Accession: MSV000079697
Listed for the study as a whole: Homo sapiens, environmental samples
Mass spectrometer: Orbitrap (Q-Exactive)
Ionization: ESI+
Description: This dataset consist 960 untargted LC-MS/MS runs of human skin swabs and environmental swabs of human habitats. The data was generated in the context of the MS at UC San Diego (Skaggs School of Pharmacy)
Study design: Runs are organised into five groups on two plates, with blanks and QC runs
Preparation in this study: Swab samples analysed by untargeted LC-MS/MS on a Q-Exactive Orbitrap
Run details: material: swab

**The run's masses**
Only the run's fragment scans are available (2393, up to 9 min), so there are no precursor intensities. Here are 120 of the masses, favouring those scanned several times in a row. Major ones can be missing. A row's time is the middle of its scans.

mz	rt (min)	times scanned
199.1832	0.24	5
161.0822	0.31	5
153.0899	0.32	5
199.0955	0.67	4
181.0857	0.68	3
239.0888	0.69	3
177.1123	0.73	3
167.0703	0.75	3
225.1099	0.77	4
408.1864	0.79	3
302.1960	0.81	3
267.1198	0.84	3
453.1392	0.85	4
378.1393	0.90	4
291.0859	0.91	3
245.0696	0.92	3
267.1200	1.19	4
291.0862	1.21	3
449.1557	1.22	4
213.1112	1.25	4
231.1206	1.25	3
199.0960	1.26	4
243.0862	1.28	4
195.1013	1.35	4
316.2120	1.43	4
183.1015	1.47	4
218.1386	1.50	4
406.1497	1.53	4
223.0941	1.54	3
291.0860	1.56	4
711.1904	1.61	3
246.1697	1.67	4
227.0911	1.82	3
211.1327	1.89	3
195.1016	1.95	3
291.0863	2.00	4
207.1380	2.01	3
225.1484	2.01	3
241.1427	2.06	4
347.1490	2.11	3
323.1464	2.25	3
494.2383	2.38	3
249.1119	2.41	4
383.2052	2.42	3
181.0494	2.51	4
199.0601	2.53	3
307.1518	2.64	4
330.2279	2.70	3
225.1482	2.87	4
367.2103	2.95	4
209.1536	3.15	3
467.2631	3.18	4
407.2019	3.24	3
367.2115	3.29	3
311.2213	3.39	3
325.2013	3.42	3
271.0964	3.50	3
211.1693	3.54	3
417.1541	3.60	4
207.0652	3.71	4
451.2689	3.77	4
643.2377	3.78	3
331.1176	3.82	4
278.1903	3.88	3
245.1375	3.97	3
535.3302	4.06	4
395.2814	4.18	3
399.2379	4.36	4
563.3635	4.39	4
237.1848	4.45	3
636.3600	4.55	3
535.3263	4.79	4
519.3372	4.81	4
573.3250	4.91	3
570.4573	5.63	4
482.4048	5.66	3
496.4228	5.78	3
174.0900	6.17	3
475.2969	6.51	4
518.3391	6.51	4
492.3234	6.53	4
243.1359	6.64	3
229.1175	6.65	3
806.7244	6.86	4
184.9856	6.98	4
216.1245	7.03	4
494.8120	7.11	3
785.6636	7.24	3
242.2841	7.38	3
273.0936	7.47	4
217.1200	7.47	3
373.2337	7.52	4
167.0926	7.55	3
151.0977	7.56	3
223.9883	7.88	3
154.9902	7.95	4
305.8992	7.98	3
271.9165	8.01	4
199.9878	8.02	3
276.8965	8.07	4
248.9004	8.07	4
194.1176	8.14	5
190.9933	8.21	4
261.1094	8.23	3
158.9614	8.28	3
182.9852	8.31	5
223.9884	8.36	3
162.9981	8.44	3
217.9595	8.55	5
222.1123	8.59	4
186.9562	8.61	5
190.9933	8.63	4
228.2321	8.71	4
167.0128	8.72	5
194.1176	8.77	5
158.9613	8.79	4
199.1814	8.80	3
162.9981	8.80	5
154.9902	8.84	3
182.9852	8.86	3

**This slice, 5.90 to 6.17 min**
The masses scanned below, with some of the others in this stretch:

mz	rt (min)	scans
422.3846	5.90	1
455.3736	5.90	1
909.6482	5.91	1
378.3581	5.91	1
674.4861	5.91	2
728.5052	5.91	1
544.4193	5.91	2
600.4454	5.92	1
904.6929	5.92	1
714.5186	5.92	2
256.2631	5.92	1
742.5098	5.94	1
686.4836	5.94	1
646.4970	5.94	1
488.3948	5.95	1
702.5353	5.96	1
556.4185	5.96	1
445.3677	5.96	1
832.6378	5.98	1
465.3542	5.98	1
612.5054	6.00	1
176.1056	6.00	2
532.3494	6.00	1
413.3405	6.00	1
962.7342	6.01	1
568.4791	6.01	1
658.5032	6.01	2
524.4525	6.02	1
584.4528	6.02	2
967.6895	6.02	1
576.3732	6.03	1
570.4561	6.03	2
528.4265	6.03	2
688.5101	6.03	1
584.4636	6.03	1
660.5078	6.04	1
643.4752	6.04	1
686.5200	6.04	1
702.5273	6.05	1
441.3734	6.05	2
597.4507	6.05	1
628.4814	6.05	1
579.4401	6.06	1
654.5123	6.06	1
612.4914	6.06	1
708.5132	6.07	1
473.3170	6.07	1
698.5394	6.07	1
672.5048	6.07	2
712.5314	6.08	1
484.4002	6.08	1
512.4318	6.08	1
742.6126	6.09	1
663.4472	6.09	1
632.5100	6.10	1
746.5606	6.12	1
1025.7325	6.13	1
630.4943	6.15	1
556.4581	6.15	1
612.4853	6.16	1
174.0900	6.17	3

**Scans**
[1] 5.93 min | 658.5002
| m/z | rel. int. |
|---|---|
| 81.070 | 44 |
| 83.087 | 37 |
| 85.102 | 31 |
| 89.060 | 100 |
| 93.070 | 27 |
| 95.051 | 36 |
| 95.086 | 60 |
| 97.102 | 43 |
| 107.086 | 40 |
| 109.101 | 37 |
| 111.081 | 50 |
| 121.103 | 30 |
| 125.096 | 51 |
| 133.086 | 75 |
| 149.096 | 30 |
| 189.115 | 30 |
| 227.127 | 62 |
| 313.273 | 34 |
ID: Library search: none. Formula: undetermined. Fragments with one fitting formula: 111.081 C7H11O+, 109.101 C8H13+, 107.086 C8H11+, 97.102 C7H13+, 95.086 C7H11+, 93.070 C7H9+, 89.060 C4H9O2+, 85.102 C6H13+, 81.070 C6H9+. Possible markers: 89.060 (polyethylene glycol unit).

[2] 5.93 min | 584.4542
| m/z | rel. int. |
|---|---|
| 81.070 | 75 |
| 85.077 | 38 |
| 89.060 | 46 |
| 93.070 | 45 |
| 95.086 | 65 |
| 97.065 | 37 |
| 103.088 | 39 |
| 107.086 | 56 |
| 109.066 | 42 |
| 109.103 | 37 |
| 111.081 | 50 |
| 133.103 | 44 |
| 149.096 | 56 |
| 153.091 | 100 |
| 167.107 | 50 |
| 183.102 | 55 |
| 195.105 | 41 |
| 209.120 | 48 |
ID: Composition C33H62NO7+; not identified further.
Peaks: 209.120 C15H15N+• | 195.105 C14H13N+• | 183.102 C10H15O3+ | 167.107 C10H15O2+ | 111.081 C7H11O+ | 107.086 C8H11+ | 97.065 C6H9O+ | 95.086 C7H11+ | 93.070 C7H9+ | 81.070 C6H9+

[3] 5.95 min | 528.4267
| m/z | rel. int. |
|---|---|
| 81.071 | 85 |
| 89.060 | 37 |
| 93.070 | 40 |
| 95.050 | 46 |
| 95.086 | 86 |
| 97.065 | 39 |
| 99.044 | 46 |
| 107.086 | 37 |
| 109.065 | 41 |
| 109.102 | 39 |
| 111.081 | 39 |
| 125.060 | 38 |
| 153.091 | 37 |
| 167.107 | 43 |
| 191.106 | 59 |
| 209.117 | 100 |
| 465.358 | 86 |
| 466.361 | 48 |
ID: Composition C30H58NO6+; not identified further. This scan alone may not settle the call.
Peaks: 465.358 C28H49O5+ | 209.117 C12H17O3+ | 191.106 C12H15O2+ | 167.107 C10H15O2+ | 125.060 C7H9O2+ | 111.081 C7H11O+ | 109.102 C8H13+ | 109.065 C7H9O+ | 107.086 C8H11+ | 99.044 C5H7O2+ | 97.065 C6H9O+ | 95.086 C7H11+ | 95.050 C6H7O+ | 93.070 C7H9+ | 81.071 C6H9+

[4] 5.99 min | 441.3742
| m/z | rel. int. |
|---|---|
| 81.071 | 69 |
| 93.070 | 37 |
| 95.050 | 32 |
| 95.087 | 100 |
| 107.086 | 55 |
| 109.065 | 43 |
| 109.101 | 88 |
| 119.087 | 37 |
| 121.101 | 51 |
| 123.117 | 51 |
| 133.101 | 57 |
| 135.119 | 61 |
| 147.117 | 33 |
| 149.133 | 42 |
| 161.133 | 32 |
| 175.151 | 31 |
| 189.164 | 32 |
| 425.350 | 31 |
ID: Likely formula C30H48O2 ([M+H]+, ion C30H49O2+).

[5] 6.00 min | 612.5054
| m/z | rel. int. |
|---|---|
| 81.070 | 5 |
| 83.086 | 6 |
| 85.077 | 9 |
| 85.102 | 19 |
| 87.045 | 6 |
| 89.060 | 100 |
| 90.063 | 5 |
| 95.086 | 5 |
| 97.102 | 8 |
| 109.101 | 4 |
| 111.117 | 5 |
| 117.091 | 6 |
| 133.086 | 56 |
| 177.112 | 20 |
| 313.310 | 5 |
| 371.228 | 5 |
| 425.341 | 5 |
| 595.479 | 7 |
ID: [M+NH4]+ of C32H66O9; a weak lead is CCCCCCCCCCCCCCCCOCCOCCOCCOCCOCCOCCOCCOCCO or something close to it. Likely class: Organooxygen compounds.
Peaks: 595.479 C32H67O9+ | 371.228 C16H35O9+ | 313.310 C20H41O2+ | 117.091 C6H13O2+ | 111.117 C8H15+ | 109.101 C8H13+ | 97.102 C7H13+ | 95.086 C7H11+ | 87.045 C4H7O2+ | 85.102 C6H13+ | 83.086 C6H11+ | 81.070 C6H9+

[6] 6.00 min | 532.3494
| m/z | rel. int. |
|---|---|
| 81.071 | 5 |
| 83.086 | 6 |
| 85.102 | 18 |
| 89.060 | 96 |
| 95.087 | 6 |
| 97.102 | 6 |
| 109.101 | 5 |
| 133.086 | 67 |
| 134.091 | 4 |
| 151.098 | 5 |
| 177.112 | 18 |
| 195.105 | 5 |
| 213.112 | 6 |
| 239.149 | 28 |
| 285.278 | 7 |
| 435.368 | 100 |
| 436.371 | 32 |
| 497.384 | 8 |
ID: [M+NH4]+ of C24H50O9S; a weak lead is CCCCCCCCCCCCCCOCCOCCOCCOCCOCCOS(=O)(=O)O or something close to it. Likely class: Organic sulfuric acids and derivatives.
Peaks: 435.368 C24H51O6+ | 285.278 C18H37O2+ | 239.149 C10H23O6+ | 213.112 C11H17O4+ | 195.105 C8H19O3S+ | 177.112 C8H17O4+ | 109.101 C8H13+ | 97.102 C7H13+ | 89.060 C4H9O2+ | 85.102 C6H13+ | 83.086 C6H11+

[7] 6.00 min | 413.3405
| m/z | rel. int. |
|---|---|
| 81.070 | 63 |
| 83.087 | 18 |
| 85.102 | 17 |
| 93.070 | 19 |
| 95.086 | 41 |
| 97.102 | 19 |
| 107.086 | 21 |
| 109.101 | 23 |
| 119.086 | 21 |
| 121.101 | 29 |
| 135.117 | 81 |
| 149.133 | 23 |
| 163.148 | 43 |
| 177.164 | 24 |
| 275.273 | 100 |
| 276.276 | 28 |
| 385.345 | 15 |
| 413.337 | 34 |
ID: Composition C28H45O2+; not identified further.
Peaks: 413.337 C28H45O2+ (precursor) | 385.345 C27H45O+ | 275.273 C20H35+ | 177.164 C13H21+ | 163.148 C12H19+ | 149.133 C11H17+ | 135.117 C10H15+ | 119.086 C9H11+ | 109.101 C8H13+ | 107.086 C8H11+ | 97.102 C7H13+ | 95.086 C7H11+ | 93.070 C7H9+ | 85.102 C6H13+ | 81.070 C6H9+

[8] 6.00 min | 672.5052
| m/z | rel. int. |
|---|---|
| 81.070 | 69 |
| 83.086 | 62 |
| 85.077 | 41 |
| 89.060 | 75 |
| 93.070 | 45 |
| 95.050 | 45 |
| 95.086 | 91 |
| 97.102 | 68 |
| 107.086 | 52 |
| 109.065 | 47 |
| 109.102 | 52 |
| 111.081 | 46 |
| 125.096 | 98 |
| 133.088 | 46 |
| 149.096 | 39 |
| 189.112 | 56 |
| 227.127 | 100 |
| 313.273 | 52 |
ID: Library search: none. Formula: undetermined. Fragments with one fitting formula: 111.081 C7H11O+, 109.102 C8H13+, 109.065 C7H9O+, 107.086 C8H11+, 97.102 C7H13+, 95.086 C7H11+, 95.050 C6H7O+, 93.070 C7H9+, 89.060 C4H9O2+, 85.077 C4H9N2+, 83.086 C6H11+, 81.070 C6H9+. Possible markers: 89.060 (polyethylene glycol unit).

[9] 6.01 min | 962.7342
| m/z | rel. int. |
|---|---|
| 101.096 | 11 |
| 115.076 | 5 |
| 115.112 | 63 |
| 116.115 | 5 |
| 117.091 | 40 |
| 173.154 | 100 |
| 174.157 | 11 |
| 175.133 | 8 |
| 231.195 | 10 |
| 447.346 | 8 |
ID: Ion formula probably C49H104NO16+.
Possible structures for C49H100O16 [M+NH4]+ (probability): 0.13 CCCCOCC(C)OCC(C)OCC(C)OCC(C)OCC(C)OCC(C)OCC(C)OCC(C)OCC(C)OCC(C)OCC(C)OCC(C)OCC(C)OCC(C)OCC(C)O (in silico) | 0.87 other
Peaks: 447.346 C28H47O4+ | 231.195 C13H27O3+ | 175.133 C9H19O3+ | 173.154 C10H21O2+ | 117.091 C6H13O2+ | 115.112 C7H15O+ | 115.076 C6H11O2+ | 101.096 C6H13O+

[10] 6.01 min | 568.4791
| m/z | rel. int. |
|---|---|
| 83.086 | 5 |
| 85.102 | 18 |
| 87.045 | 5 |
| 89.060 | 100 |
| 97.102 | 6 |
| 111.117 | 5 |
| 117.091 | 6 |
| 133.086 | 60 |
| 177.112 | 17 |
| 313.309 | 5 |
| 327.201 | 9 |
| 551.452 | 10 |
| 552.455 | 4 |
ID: [M+NH4]+ of C30H62O8; a weak lead is CCCCCCCCCCCCCCCCOCCOCCOCCOCCOCCOCCOCCO or something close to it.
Peaks: 551.452 C30H63O8+ | 327.201 C14H31O8+ | 117.091 C6H13O2+ | 111.117 C8H15+ | 97.102 C7H13+ | 87.045 C4H7O2+ | 85.102 C6H13+ | 83.086 C6H11+

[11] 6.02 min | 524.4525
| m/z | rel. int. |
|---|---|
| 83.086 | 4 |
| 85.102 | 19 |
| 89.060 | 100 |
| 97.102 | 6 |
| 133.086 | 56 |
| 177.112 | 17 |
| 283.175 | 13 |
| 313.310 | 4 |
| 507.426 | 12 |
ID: [M+NH4]+ of C28H58O7; a weak lead is CCCCCCCCCCCCCCCCOCCOCCOCCOCCOCCOCCO or something close to it. Likely class: Organooxygen compounds.
Peaks: 507.426 C28H59O7+ | 283.175 C12H27O7+ | 97.102 C7H13+ | 85.102 C6H13+ | 83.086 C6H11+

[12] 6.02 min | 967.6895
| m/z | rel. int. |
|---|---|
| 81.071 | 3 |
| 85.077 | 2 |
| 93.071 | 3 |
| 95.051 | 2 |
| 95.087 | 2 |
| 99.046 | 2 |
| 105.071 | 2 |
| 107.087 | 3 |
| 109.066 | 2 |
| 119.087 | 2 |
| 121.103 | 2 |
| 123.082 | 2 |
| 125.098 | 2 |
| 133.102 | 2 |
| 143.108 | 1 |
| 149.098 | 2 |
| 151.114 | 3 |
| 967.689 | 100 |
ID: Ion formula probably C49H100NaO16+. Another ion of the same compound would help confirm this.

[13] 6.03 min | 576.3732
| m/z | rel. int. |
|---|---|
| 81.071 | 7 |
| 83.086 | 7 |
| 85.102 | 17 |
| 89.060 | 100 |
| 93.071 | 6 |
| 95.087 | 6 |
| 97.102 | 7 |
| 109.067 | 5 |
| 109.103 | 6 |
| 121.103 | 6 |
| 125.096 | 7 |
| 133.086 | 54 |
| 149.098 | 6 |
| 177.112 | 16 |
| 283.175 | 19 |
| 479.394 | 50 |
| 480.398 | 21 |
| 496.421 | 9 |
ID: [M+NH4]+ of C26H54O10S; a weak lead is CCCCCCCCCCCCCCOCCOCCOCCOCCOCCOCCOS(=O)(=O)O or something close to it. Likely class: Organic sulfuric acids and derivatives.
Peaks: 479.394 C26H55O7+ | 283.175 C12H27O7+ | 177.112 C8H17O4+ | 97.102 C7H13+ | 89.060 C4H9O2+ | 85.102 C6H13+ | 83.086 C6H11+ | 81.071 C6H9+

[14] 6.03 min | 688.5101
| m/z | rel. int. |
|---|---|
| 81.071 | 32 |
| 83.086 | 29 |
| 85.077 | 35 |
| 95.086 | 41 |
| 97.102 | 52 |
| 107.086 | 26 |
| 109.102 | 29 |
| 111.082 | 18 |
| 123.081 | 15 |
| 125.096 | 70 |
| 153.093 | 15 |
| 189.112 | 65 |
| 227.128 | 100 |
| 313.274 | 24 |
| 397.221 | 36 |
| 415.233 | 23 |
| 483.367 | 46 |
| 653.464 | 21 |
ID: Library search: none. Formula: undetermined. Fragments with one fitting formula: 109.102 C8H13+, 107.086 C8H11+, 97.102 C7H13+, 95.086 C7H11+, 85.077 C4H9N2+, 83.086 C6H11+, 81.071 C6H9+.

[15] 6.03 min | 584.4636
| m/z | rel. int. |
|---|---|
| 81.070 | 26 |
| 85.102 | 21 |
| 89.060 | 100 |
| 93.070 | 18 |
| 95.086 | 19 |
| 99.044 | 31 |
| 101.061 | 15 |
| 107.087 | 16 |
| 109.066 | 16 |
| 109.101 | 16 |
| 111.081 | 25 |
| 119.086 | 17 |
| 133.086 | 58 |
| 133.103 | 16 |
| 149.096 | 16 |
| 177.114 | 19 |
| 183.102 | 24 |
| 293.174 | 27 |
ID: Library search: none. Formula: undetermined. Fragments with one fitting formula: 119.086 C9H11+, 111.081 C7H11O+, 109.101 C8H13+, 99.044 C5H7O2+, 95.086 C7H11+, 93.070 C7H9+, 89.060 C4H9O2+, 85.102 C6H13+, 81.070 C6H9+. Possible markers: 89.060 (polyethylene glycol unit).

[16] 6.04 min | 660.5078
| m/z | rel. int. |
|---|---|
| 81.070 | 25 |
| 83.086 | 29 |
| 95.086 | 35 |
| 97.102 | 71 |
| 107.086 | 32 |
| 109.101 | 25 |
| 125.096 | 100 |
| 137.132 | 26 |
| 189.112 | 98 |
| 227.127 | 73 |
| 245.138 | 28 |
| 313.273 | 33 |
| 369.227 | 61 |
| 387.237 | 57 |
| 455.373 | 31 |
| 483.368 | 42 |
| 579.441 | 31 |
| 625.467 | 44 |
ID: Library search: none. Formula: undetermined. Fragments with one fitting formula: 137.132 C10H17+, 109.101 C8H13+, 107.086 C8H11+, 97.102 C7H13+, 95.086 C7H11+, 83.086 C6H11+, 81.070 C6H9+.

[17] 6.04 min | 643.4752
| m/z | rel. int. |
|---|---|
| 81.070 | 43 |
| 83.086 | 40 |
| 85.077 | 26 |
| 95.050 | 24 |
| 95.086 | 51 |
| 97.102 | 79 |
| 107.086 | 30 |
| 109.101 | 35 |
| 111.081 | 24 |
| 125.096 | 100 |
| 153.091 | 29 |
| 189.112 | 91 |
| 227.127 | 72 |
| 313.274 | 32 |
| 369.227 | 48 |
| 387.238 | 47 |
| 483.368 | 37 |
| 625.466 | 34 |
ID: Likely formula C36H66O9 ([M+H]+, ion C36H67O9+).
Peaks: 625.466 C36H65O8+ | 483.368 C28H51O6+ | 387.238 C20H35O7+ | 369.227 C20H33O6+ | 313.274 C19H37O3+ | 227.127 C12H19O4+ | 189.112 C9H17O4+ | 111.081 C7H11O+ | 109.101 C8H13+ | 107.086 C8H11+ | 97.102 C7H13+ | 95.086 C7H11+ | 95.050 C6H7O+ | 83.086 C6H11+ | 81.070 C6H9+

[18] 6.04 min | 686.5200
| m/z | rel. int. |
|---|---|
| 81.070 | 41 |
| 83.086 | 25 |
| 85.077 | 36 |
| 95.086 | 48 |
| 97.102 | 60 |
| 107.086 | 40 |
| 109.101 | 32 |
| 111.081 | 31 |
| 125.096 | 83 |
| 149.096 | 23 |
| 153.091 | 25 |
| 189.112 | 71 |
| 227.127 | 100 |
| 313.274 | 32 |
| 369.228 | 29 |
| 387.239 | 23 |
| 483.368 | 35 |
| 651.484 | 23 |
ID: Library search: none. Formula candidates: C38H72NO9+ 0.66. If right, neutral C38H71NO9, [M+H]+. If C38H72NO9+: fragment formulas: 651.484 C38H67O8+, 483.368 C28H51O6+, 387.239 C20H35O7+, 369.228 C20H33O6+, 313.274 C19H37O3+, 227.127 C12H19O4+, 189.112 C9H17O4+, 111.081 C7H11O+, 109.101 C8H13+, 107.086 C8H11+, 97.102 C7H13+, 95.086 C7H11+, 83.086 C6H11+, 81.070 C6H9+. Precursor loses H2O + NH3 to 651.484.

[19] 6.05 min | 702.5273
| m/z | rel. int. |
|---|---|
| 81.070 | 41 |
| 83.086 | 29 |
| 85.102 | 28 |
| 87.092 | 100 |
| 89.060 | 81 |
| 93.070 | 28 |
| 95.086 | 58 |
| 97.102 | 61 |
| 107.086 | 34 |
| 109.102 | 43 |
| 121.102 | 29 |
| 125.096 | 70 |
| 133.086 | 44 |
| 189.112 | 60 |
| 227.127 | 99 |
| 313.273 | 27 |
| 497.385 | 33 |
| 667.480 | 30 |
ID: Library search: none. Formula: undetermined. Fragments with one fitting formula: 109.102 C8H13+, 107.086 C8H11+, 97.102 C7H13+, 95.086 C7H11+, 93.070 C7H9+, 89.060 C4H9O2+, 87.092 C4H11N2+, 85.102 C6H13+, 83.086 C6H11+, 81.070 C6H9+. Possible markers: 89.060 (polyethylene glycol unit).

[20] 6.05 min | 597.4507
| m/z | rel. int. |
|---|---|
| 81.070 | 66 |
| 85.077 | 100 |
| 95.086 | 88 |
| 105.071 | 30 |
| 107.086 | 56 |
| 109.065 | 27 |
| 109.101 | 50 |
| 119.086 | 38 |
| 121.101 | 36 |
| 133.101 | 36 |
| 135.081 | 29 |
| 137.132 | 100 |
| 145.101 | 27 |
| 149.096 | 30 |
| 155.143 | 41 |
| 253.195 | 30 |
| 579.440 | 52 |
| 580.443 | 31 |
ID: Ion formula probably C38H61O5+. Another ion of the same compound would help confirm this.
Peaks: 579.440 C38H59O4+ | 253.195 C19H25+ | 155.143 C10H19O+ | 145.101 C11H13+ | 137.132 C10H17+ | 119.086 C9H11+ | 109.101 C8H13+ | 109.065 C7H9O+ | 107.086 C8H11+ | 95.086 C7H11+ | 81.070 C6H9+

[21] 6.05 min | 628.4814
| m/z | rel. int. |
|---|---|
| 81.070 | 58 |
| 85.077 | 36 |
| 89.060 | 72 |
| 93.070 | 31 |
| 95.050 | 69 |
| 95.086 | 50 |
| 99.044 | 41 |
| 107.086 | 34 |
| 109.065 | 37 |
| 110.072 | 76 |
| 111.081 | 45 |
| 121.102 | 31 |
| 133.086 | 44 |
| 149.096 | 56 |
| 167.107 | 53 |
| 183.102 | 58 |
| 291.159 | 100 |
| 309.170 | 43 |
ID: Ion formula probably C35H66NO8+. This scan alone may not settle the call.
Peaks: 309.170 C17H25O5+ | 291.159 C17H23O4+ | 183.102 C10H15O3+ | 167.107 C10H15O2+ | 111.081 C7H11O+ | 109.065 C7H9O+ | 107.086 C8H11+ | 99.044 C5H7O2+ | 95.086 C7H11+ | 95.050 C6H7O+ | 93.070 C7H9+ | 81.070 C6H9+

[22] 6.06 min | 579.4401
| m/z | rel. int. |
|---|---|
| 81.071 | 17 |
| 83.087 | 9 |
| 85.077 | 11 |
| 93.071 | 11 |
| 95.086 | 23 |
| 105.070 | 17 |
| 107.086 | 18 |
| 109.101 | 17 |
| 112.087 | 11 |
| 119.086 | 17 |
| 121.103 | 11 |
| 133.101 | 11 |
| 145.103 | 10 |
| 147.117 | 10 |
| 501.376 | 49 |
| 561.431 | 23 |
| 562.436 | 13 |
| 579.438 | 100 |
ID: Composition C38H59O4+; not identified further. This scan alone may not settle the call.
Peaks: 579.438 C38H59O4+ (precursor) | 562.436 C38H58O3+• | 561.431 C38H57O3+ | 147.117 C11H15+ | 119.086 C9H11+ | 109.101 C8H13+ | 107.086 C8H11+ | 105.070 C8H9+ | 95.086 C7H11+ | 81.071 C6H9+

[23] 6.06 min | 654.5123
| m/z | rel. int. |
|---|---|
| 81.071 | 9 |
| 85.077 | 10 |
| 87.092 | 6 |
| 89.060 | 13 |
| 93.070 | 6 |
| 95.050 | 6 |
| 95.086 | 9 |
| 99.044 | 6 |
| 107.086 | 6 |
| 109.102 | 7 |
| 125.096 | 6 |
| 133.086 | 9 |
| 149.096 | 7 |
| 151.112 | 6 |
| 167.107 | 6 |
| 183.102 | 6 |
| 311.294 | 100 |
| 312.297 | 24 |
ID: Likely formula C34H68O10 ([M+NH4]+, ion C34H72NO10+).
Possible structures for C34H68O10 [M+NH4]+ (probability): 0.49 CCCCCCCCCCCCCCCCCC(=O)OCCOCCOCCOCCOCCOCCOCCOCCO | 0.51 other
Peaks: 311.294 C20H39O2+ | 183.102 C10H15O3+ | 167.107 C10H15O2+ | 151.112 C10H15O+ | 109.102 C8H13+ | 107.086 C8H11+ | 99.044 C5H7O2+ | 95.086 C7H11+ | 95.050 C6H7O+ | 93.070 C7H9+ | 81.071 C6H9+

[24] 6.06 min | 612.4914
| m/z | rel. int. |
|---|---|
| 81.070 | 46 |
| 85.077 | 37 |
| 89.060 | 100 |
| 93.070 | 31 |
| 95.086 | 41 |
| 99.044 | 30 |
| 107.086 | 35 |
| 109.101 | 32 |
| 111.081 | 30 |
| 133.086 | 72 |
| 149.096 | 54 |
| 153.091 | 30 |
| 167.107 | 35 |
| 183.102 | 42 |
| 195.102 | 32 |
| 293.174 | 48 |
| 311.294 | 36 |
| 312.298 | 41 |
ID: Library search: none. Formula: undetermined. Fragments with one fitting formula: 111.081 C7H11O+, 109.101 C8H13+, 107.086 C8H11+, 99.044 C5H7O2+, 95.086 C7H11+, 93.070 C7H9+, 89.060 C4H9O2+, 81.070 C6H9+. Possible markers: 89.060 (polyethylene glycol unit).

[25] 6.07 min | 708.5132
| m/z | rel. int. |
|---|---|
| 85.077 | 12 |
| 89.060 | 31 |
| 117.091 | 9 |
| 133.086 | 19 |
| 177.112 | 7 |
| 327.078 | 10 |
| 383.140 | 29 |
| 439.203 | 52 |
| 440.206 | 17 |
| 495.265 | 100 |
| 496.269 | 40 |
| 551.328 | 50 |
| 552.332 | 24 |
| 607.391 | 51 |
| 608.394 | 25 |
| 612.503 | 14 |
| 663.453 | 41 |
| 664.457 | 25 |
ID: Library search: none. Formula: undetermined. Fragments with one fitting formula: 117.091 C6H13O2+, 89.060 C4H9O2+, 85.077 C4H9N2+. Possible markers: 89.060 (polyethylene glycol unit).

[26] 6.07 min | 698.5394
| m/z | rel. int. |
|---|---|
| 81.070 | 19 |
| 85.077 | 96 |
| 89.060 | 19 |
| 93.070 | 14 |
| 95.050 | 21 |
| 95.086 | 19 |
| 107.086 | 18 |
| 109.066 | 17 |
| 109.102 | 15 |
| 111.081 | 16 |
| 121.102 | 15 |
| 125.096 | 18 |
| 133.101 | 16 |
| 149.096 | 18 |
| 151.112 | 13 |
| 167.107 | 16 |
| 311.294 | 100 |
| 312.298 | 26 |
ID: Likely formula C36H72O11 ([M+NH4]+, ion C36H76NO11+). This scan alone may not settle the call.
Possible structures for C36H72O11 [M+NH4]+ (probability): 0.39 CCCCCCCCCCCCCCCCCC(=O)OCCOCCOCCOCCOCCOCCOCCOCCOCCO | 0.61 other
Peaks: 311.294 C20H39O2+ | 167.107 C10H15O2+ | 151.112 C10H15O+ | 111.081 C7H11O+ | 109.102 C8H13+ | 107.086 C8H11+ | 95.086 C7H11+ | 95.050 C6H7O+ | 93.070 C7H9+ | 89.060 C4H9O2+ | 81.070 C6H9+

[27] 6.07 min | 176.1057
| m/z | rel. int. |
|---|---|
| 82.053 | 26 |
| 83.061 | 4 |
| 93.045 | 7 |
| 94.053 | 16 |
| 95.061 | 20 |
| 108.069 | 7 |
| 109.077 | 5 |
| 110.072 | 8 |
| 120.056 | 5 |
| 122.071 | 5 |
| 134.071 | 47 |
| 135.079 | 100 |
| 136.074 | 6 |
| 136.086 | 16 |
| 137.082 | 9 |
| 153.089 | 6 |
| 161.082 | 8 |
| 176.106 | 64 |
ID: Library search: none. Formula: undetermined. Fragments with one fitting formula: 137.082 C6H9N4+, 136.086 C7H10N3+, 134.071 C7H8N3+, 122.071 C6H8N3+.

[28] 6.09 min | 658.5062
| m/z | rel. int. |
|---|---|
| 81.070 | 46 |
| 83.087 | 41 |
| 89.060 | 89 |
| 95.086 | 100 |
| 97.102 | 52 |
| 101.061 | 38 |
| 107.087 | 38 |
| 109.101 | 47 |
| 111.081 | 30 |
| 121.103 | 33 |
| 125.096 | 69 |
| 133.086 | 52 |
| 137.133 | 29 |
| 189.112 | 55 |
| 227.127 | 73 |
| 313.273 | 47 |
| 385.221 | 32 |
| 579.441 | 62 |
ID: Ion formula probably C33H72NO11+. Likely class: Organooxygen compounds. This scan alone may not settle the call.
Peaks: 313.273 C19H37O3+ | 227.127 C12H19O4+ | 189.112 C9H17O4+ | 137.133 C10H17+ | 111.081 C7H11O+ | 109.101 C8H13+ | 97.102 C7H13+ | 95.086 C7H11+ | 89.060 C4H9O2+ | 81.070 C6H9+

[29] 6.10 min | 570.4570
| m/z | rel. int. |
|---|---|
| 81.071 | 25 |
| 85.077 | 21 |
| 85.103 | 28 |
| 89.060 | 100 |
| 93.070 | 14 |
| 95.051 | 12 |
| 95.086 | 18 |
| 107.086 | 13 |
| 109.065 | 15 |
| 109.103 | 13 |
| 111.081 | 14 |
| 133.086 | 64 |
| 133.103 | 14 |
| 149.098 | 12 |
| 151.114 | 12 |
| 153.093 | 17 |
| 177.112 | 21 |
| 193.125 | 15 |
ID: Ion formula probably C29H64NO9+.
Peaks: 177.112 C8H17O4+ | 111.081 C7H11O+ | 109.065 C7H9O+ | 107.086 C8H11+ | 95.086 C7H11+ | 93.070 C7H9+ | 89.060 C4H9O2+ | 81.071 C6H9+

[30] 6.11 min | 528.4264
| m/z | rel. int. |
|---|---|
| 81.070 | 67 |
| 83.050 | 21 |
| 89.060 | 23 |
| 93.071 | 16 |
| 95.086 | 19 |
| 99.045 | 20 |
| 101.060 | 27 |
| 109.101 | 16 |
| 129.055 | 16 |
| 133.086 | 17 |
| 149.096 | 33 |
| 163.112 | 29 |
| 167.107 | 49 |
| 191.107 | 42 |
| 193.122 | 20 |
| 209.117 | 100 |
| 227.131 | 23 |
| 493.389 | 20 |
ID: Composition C30H58NO6+; not identified further.
Peaks: 493.389 C30H53O5+ | 227.131 C15H17NO+• | 209.117 C12H17O3+ | 193.122 C12H17O2+ | 191.107 C12H15O2+ | 167.107 C10H15O2+ | 163.112 C11H15O+ | 129.055 C6H9O3+ | 109.101 C8H13+ | 101.060 C5H9O2+ | 99.045 C5H7O2+ | 95.086 C7H11+ | 83.050 C5H7O+ | 81.070 C6H9+

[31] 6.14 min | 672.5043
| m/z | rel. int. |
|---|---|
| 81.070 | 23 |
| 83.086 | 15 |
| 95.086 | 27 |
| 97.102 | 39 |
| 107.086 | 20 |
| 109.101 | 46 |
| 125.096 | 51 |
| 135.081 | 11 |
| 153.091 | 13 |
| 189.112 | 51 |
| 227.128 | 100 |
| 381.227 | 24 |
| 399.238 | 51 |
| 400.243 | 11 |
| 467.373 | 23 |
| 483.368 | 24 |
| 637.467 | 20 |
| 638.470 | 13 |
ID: Ion formula probably C37H70NO9+.
Peaks: 637.467 C37H65O8+ | 483.368 C28H51O6+ | 467.373 C28H51O5+ | 399.238 C21H35O7+ | 227.128 C12H19O4+ | 189.112 C9H17O4+ | 109.101 C8H13+ | 107.086 C8H11+ | 97.102 C7H13+ | 95.086 C7H11+ | 83.086 C6H11+ | 81.070 C6H9+

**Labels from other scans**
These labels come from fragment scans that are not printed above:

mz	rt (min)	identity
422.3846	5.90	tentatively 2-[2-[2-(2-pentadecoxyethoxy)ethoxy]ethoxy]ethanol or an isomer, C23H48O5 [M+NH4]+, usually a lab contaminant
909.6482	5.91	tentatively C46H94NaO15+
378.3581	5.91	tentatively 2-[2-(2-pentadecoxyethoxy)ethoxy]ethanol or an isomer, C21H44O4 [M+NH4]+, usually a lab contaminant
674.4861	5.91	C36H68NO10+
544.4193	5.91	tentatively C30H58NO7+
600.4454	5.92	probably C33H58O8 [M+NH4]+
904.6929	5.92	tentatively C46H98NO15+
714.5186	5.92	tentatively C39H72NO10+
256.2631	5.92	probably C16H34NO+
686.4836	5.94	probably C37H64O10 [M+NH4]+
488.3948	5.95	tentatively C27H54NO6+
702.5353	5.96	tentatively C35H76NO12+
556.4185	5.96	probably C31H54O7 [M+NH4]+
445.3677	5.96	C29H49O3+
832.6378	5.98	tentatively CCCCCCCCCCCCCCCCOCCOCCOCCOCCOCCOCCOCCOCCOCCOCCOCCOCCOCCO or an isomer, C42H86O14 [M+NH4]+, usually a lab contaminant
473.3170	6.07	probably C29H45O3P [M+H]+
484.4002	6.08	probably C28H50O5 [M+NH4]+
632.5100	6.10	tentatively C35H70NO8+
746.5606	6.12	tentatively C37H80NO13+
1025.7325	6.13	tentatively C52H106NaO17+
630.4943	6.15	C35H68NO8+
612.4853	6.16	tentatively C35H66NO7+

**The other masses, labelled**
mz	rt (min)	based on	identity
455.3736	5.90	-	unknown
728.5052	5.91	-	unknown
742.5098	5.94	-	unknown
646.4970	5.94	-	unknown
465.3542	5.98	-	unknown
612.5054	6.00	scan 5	tentatively CCCCCCCCCCCCCCCCOCCOCCOCCOCCOCCOCCOCCOCCO or an isomer, C32H66O9 [M+NH4]+, usually a lab contaminant
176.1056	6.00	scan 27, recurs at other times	unknown (perhaps background, or a peak's tail)
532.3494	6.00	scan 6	tentatively CCCCCCCCCCCCCCOCCOCCOCCOCCOCCOS(=O)(=O)O or an isomer, C24H50O9S [M+NH4]+, usually a lab contaminant
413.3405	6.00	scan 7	C28H45O2+
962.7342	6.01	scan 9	tentatively C49H104NO16+
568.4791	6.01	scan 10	tentatively CCCCCCCCCCCCCCCCOCCOCCOCCOCCOCCOCCOCCO or an isomer, C30H62O8 [M+NH4]+, usually a lab contaminant
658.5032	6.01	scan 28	tentatively C33H72NO11+
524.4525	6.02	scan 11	tentatively CCCCCCCCCCCCCCCCOCCOCCOCCOCCOCCOCCO or an isomer, C28H58O7 [M+NH4]+, usually a lab contaminant
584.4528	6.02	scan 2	C33H62NO7+
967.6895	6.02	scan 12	tentatively C49H100NaO16+
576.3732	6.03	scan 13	tentatively CCCCCCCCCCCCCCOCCOCCOCCOCCOCCOCCOS(=O)(=O)O or an isomer, C26H54O10S [M+NH4]+, usually a lab contaminant
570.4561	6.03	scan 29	tentatively C29H64NO9+
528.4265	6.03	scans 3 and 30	probably C30H58NO6+
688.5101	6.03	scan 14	unknown
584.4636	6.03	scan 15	unknown
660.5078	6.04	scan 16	unknown
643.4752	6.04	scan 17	probably C36H66O9 [M+H]+
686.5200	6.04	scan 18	unknown
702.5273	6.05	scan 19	unknown
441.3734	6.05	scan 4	probably C30H48O2 [M+H]+
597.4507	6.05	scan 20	tentatively C38H61O5+
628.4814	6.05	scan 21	tentatively C35H66NO8+
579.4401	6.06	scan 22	probably C38H59O4+
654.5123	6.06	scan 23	probably C34H68O10 [M+NH4]+
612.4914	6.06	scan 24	unknown
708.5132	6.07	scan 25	unknown
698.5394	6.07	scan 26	probably C36H72O11 [M+NH4]+
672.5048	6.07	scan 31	tentatively C37H70NO9+
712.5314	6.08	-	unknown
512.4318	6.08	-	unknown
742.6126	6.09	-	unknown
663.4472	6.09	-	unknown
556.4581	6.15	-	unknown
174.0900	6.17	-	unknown